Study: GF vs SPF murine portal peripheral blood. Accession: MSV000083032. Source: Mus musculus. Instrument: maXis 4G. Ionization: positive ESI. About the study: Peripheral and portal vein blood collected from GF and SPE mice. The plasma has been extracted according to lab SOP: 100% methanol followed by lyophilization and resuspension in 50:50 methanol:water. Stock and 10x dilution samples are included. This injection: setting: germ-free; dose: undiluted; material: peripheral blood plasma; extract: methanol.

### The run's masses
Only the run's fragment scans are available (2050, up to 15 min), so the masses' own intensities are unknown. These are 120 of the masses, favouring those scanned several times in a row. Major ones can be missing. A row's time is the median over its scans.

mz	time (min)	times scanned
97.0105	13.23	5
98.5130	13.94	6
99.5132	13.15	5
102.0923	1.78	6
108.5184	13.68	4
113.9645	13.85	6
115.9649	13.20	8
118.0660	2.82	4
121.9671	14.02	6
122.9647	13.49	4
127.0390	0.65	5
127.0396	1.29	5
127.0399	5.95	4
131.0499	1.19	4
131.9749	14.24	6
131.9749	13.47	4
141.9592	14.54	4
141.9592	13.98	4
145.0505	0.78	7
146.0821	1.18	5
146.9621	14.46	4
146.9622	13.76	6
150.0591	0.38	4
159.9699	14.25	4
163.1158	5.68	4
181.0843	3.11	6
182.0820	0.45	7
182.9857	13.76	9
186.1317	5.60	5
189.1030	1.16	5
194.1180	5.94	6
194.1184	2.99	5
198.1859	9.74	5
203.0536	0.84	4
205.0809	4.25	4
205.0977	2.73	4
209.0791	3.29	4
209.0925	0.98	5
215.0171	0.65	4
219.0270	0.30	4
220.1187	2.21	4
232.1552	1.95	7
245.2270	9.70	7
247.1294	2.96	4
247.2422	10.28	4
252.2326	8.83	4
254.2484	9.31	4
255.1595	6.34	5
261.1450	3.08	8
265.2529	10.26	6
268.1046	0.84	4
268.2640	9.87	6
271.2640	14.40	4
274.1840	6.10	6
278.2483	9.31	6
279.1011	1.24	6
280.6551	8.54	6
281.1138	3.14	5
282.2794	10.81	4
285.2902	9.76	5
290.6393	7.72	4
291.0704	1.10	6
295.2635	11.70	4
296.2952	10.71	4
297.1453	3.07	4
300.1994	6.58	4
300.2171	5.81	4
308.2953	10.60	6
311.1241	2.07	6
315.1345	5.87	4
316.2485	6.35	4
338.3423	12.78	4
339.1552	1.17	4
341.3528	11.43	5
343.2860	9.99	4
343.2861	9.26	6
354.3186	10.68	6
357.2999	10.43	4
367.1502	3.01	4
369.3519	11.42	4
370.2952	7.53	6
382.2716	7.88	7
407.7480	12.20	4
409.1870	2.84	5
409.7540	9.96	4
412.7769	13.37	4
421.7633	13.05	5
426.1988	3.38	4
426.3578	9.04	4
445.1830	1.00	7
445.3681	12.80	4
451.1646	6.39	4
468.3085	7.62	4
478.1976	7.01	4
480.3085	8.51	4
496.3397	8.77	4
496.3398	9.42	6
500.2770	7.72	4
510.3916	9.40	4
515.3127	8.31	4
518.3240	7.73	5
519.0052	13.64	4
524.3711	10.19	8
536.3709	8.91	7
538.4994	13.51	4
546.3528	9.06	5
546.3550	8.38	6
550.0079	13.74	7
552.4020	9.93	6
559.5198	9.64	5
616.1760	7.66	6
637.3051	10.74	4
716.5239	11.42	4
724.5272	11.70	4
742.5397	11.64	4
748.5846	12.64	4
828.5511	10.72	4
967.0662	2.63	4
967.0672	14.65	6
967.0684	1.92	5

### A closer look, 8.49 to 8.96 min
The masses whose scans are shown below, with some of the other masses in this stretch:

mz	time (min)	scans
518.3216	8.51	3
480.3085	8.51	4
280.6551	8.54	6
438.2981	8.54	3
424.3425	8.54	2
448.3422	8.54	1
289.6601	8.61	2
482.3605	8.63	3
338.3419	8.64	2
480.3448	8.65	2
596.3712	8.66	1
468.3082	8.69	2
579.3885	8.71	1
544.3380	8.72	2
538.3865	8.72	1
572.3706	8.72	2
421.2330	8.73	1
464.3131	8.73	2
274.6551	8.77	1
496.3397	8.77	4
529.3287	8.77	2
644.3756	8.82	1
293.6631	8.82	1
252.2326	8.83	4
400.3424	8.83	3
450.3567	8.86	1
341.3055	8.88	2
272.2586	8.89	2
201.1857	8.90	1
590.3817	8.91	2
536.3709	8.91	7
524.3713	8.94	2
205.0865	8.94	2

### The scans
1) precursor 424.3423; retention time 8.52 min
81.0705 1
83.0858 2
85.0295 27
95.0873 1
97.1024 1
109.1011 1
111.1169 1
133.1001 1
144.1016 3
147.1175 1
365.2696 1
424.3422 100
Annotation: Composition C25H46NO4+; not identified further. Confidence 1.00.
Peak formulas, by exact mass: 81.0705 C6H9+ | 83.0858 C6H11+ | 85.0295 C4H5O2+ | 97.1024 C7H13+ | 424.3422 C25H46NO4+ precursor

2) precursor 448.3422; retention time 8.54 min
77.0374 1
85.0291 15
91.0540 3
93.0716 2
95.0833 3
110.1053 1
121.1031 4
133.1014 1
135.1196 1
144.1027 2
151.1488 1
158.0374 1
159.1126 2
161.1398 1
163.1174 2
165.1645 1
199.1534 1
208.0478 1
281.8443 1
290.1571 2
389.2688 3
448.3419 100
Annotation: acylcarnitine; CAR 20:4; C27H45NO4; [M+H]+.
Peak formulas, by exact mass: 85.0291 C4H5O2+ | 91.0540 C7H7+ | 133.1014 C10H13+ | 144.1027 C7H14NO2+ | 151.1488 C11H19+ | 165.1645 C12H21+ | 448.3419 C27H46NO4+ precursor

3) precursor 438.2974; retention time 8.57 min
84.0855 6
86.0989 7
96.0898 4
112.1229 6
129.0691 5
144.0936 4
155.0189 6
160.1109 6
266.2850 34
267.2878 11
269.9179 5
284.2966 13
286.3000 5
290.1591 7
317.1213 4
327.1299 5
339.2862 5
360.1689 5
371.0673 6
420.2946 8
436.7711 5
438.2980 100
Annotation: A weak lead: LPE O-16:1, C21H44NO6P, [M+H]+.

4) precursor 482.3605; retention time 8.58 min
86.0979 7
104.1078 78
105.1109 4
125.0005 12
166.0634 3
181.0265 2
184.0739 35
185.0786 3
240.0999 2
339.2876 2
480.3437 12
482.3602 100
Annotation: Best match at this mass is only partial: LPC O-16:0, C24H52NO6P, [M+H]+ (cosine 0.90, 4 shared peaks). Tentative formulas, best first: C24H53NO6P+ 0.70. If right, neutral C24H52NO6P, [M+H]+. Assuming C24H53NO6P+: assigned product ions: 184.0739 C5H15NO4P+, 125.0005 C2H6O4P+, 104.1078 C5H14NO+, 86.0979 C5H12N+.

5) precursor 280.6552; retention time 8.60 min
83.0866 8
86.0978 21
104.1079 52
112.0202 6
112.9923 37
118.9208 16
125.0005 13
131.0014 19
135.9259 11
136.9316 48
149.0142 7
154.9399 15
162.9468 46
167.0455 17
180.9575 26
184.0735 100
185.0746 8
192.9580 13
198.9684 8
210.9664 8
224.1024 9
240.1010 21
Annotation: Reads as inorganic or metal-containing ion. This scan alone may not settle the call. Confidence 0.78.

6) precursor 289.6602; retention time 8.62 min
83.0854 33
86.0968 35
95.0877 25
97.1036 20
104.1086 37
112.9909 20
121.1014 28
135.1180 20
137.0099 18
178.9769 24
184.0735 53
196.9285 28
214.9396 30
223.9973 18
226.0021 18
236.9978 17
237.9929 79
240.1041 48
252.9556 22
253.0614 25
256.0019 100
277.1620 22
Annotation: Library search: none. Formula: undetermined. Small ions: 86.0968 C5H12N+, 83.0854 C6H11+.

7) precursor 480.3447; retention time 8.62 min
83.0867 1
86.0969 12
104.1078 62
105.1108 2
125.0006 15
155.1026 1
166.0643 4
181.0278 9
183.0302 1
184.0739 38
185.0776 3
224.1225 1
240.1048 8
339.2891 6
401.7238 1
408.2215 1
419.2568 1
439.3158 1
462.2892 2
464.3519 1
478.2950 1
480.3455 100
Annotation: C24H51NO6P+; most likely C24H50NO6P as [M+H]+. No structure assigned. Confidence 0.97. Likely class: Glycerophospholipids.
Peak formulas, by exact mass: 86.0969 C5H12N+ | 104.1078 C5H14NO+ | 125.0006 C2H6O4P+ | 166.0643 C5H13NO3P+ | 181.0278 C5H10O5P+ | 184.0739 C5H15NO4P+ | 480.3455 C24H51NO6P+ precursor

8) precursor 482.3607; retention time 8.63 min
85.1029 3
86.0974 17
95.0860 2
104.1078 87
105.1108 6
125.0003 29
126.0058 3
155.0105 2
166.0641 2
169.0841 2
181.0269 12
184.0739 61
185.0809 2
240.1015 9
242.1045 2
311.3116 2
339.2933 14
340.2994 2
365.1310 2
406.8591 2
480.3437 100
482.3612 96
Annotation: Likely the lipid LPC O-16:0 (C24H52NO6P, [M+H]+). Confidence 0.74.
Peak formulas, by exact mass: 86.0974 C5H12N+ | 104.1078 C5H14NO+ | 125.0003 C2H6O4P+ | 181.0269 C5H10O5P+ | 184.0739 C5H15NO4P+ | 240.1015 C8H19NO5P+ | 482.3612 C24H53NO6P+ precursor

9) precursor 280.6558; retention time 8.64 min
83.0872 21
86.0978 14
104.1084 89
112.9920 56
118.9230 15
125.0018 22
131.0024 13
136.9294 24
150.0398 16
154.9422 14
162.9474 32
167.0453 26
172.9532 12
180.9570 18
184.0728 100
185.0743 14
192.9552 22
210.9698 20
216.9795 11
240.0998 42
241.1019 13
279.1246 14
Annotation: Reads as inorganic or metal-containing ion. This scan alone may not settle the call. Confidence 0.78.

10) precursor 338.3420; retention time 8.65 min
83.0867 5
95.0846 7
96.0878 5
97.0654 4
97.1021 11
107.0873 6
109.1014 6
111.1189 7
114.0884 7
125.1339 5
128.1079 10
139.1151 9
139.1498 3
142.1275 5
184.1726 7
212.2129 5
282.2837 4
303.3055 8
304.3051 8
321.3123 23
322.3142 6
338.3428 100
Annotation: Composition C22H44NO+; not identified further.

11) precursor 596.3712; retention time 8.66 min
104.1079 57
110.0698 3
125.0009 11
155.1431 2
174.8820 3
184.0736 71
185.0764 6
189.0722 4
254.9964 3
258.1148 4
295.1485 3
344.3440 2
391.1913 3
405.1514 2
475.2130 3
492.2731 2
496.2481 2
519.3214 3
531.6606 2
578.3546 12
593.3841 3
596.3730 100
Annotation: Fragments are those of a lysophosphatidylcholine. Mass fits LPC 24:6, C32H54NO7P, as [M+H]+.
Peak formulas, by exact mass: 104.1079 C5H14NO+ | 125.0009 C2H6O4P+ | 184.0736 C5H15NO4P+ | 258.1148 C15H16NO3+ | 596.3730 C32H55NO7P+ precursor

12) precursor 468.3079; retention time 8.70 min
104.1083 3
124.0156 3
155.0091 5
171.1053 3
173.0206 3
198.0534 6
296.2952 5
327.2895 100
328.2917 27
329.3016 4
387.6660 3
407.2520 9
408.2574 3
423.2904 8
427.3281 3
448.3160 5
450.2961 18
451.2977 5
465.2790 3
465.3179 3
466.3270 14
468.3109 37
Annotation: Lipid: LPE 17:0 (C22H46NO7P, [M+H]+).
Peak formulas, by exact mass: 198.0534 C5H13NO5P+ | 296.2952 C19H38NO+ | 423.2904 C21H44O6P+ (loss of CH3NO) | 468.3109 C22H47NO7P+ precursor

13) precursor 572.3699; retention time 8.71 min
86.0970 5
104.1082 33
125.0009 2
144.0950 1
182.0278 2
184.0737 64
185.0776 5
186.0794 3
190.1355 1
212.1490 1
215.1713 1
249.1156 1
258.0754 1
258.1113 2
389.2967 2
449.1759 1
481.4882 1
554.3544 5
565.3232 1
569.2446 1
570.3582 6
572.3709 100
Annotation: lysophosphatidylcholine; LPC 22:4; C30H54NO7P; [M+H]+. The chain is known only by its carbons and double bonds.
Peak formulas, by exact mass: 86.0970 C5H12N+ | 104.1082 C5H14NO+ | 184.0737 C5H15NO4P+ | 572.3709 C30H55NO7P+ precursor

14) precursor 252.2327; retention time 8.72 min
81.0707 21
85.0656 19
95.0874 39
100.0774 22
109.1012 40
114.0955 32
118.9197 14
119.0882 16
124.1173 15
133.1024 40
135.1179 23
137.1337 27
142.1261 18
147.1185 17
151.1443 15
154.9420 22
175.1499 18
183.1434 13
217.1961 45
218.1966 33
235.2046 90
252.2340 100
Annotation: Ion formula probably C16H30NO+.

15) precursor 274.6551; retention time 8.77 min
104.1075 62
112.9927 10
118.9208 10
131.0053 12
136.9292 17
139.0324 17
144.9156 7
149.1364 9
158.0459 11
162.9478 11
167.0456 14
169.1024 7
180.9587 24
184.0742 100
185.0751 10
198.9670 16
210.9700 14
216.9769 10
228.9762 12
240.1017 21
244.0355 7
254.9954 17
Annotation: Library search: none. Formula: undetermined.

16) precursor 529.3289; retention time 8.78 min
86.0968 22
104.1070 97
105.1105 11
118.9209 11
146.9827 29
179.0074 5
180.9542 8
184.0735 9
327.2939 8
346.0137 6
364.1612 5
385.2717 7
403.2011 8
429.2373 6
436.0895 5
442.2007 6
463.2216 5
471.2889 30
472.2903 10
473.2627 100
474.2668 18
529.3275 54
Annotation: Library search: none. Formula: undetermined. Small ions: 104.1070 C5H14NO+, 86.0968 C5H12N+. Often a marker: 104.1070 (choline); isomers are possible.

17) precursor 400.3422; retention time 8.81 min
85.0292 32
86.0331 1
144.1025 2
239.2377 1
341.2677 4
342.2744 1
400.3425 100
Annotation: Composition C23H46NO4+; not identified further. Confidence 1.00.
Peak formulas, by exact mass: 85.0292 C4H5O2+ | 144.1025 C7H14NO2+ | 400.3425 C23H46NO4+ precursor

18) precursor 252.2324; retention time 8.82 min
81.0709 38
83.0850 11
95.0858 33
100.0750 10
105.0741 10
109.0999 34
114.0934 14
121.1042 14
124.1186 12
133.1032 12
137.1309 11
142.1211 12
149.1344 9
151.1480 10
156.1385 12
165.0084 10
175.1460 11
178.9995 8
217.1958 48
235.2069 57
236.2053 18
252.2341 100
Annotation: Composition C16H30NO+; not identified further.

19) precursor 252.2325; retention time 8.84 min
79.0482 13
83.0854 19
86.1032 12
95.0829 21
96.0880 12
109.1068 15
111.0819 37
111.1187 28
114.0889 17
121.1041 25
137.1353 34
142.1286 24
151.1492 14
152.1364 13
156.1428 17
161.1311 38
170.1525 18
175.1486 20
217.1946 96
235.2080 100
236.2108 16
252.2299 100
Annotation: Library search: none. Formula: undetermined. Mass differences fit NH3 to 235.2080. Small ions: 151.1492 C11H19+, 83.0854 C6H11+.

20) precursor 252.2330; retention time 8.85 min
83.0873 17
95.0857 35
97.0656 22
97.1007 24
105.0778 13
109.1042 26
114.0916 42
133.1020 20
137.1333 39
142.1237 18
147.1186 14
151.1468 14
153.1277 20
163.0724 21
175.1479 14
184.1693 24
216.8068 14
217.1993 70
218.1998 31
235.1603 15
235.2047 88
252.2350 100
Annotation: Ion formula probably C16H30NO+. This scan alone may not settle the call.

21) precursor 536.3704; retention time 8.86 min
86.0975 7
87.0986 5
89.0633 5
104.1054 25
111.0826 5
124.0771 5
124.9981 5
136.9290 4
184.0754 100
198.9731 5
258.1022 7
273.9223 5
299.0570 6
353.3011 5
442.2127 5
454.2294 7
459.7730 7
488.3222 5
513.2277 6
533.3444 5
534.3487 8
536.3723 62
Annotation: Composition C27H55NO7P+; not identified further.

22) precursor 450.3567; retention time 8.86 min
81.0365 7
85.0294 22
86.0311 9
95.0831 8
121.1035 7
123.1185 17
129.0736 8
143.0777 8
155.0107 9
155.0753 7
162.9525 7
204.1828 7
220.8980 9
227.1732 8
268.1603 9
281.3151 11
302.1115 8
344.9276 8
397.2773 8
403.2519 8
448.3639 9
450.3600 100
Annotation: Ion formula probably C27H48NO4+. This scan alone may not settle the call.

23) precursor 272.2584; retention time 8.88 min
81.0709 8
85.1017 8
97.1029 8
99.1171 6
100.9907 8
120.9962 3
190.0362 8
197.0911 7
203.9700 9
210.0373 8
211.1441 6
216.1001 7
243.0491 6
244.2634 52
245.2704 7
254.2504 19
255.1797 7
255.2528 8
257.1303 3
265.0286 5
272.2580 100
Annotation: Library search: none. Formula: undetermined. Mass differences fit H2O to 254.2504. Small ions: 99.1171 C7H15+, 85.1017 C6H13+.

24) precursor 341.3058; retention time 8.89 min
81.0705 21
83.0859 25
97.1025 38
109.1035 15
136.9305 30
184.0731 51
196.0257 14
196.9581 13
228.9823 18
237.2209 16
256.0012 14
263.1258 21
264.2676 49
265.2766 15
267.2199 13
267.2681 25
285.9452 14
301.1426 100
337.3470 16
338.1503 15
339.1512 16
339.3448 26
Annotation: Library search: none. Formula: undetermined. Small ions: 83.0859 C6H11+, 81.0705 C6H9+.

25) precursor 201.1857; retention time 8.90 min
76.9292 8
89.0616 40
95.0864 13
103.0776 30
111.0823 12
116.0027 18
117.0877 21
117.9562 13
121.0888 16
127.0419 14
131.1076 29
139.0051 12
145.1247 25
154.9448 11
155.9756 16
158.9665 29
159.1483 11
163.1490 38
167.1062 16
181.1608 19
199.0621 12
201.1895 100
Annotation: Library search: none. Formula: undetermined. Mass differences fit C4H8 to 145.1247. Small ions: 131.1076 C7H15O2+.

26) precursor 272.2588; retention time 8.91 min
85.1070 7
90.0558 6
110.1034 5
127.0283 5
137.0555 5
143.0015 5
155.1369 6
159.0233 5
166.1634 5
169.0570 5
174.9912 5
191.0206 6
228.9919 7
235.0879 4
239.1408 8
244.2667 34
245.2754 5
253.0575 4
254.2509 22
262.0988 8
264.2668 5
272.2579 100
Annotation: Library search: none. Formula: undetermined. Mass differences fit H2O to 254.2509. Small ions: 90.0558 C3H8NO2+.

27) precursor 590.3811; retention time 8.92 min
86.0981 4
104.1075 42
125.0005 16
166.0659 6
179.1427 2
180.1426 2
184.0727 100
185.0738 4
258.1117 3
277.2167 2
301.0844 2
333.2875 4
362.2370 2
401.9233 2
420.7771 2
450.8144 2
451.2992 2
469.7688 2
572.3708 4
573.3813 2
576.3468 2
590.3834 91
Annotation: Ion formula probably C30H57NO8P+. This scan alone may not settle the call.

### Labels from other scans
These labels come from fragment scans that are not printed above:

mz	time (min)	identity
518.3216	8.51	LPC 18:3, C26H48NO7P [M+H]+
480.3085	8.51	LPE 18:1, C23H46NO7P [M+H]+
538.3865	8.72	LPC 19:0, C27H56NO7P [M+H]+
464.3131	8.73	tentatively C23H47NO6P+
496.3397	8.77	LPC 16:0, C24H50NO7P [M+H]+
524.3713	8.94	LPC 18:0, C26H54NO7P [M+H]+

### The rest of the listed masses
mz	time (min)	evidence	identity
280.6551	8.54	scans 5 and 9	probably an inorganic or metal-containing ion
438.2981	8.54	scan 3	tentatively LPE O-16:1, C21H44NO6P [M+H]+
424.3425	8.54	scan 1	C25H46NO4+
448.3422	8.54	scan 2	CAR 20:4, C27H45NO4 [M+H]+
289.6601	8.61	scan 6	unknown
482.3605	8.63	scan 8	likely LPC O-16:0, C24H52NO6P [M+H]+
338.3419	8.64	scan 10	probably C22H44NO+
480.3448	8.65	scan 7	probably C24H50NO6P [M+H]+
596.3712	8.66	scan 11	LPC 24:6, C32H54NO7P [M+H]+
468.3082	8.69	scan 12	LPE 17:0, C22H46NO7P [M+H]+
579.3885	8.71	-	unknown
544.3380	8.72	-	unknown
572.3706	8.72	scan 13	LPC 22:4, C30H54NO7P [M+H]+
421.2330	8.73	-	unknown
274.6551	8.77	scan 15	unknown
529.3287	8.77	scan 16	unknown
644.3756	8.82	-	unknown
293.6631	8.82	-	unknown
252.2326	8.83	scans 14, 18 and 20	tentatively C16H30NO+
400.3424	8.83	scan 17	C23H46NO4+
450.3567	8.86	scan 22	tentatively C27H48NO4+
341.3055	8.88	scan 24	unknown
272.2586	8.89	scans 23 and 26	unknown
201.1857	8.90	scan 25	unknown
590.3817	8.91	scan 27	tentatively C30H57NO8P+
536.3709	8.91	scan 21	probably C27H55NO7P+
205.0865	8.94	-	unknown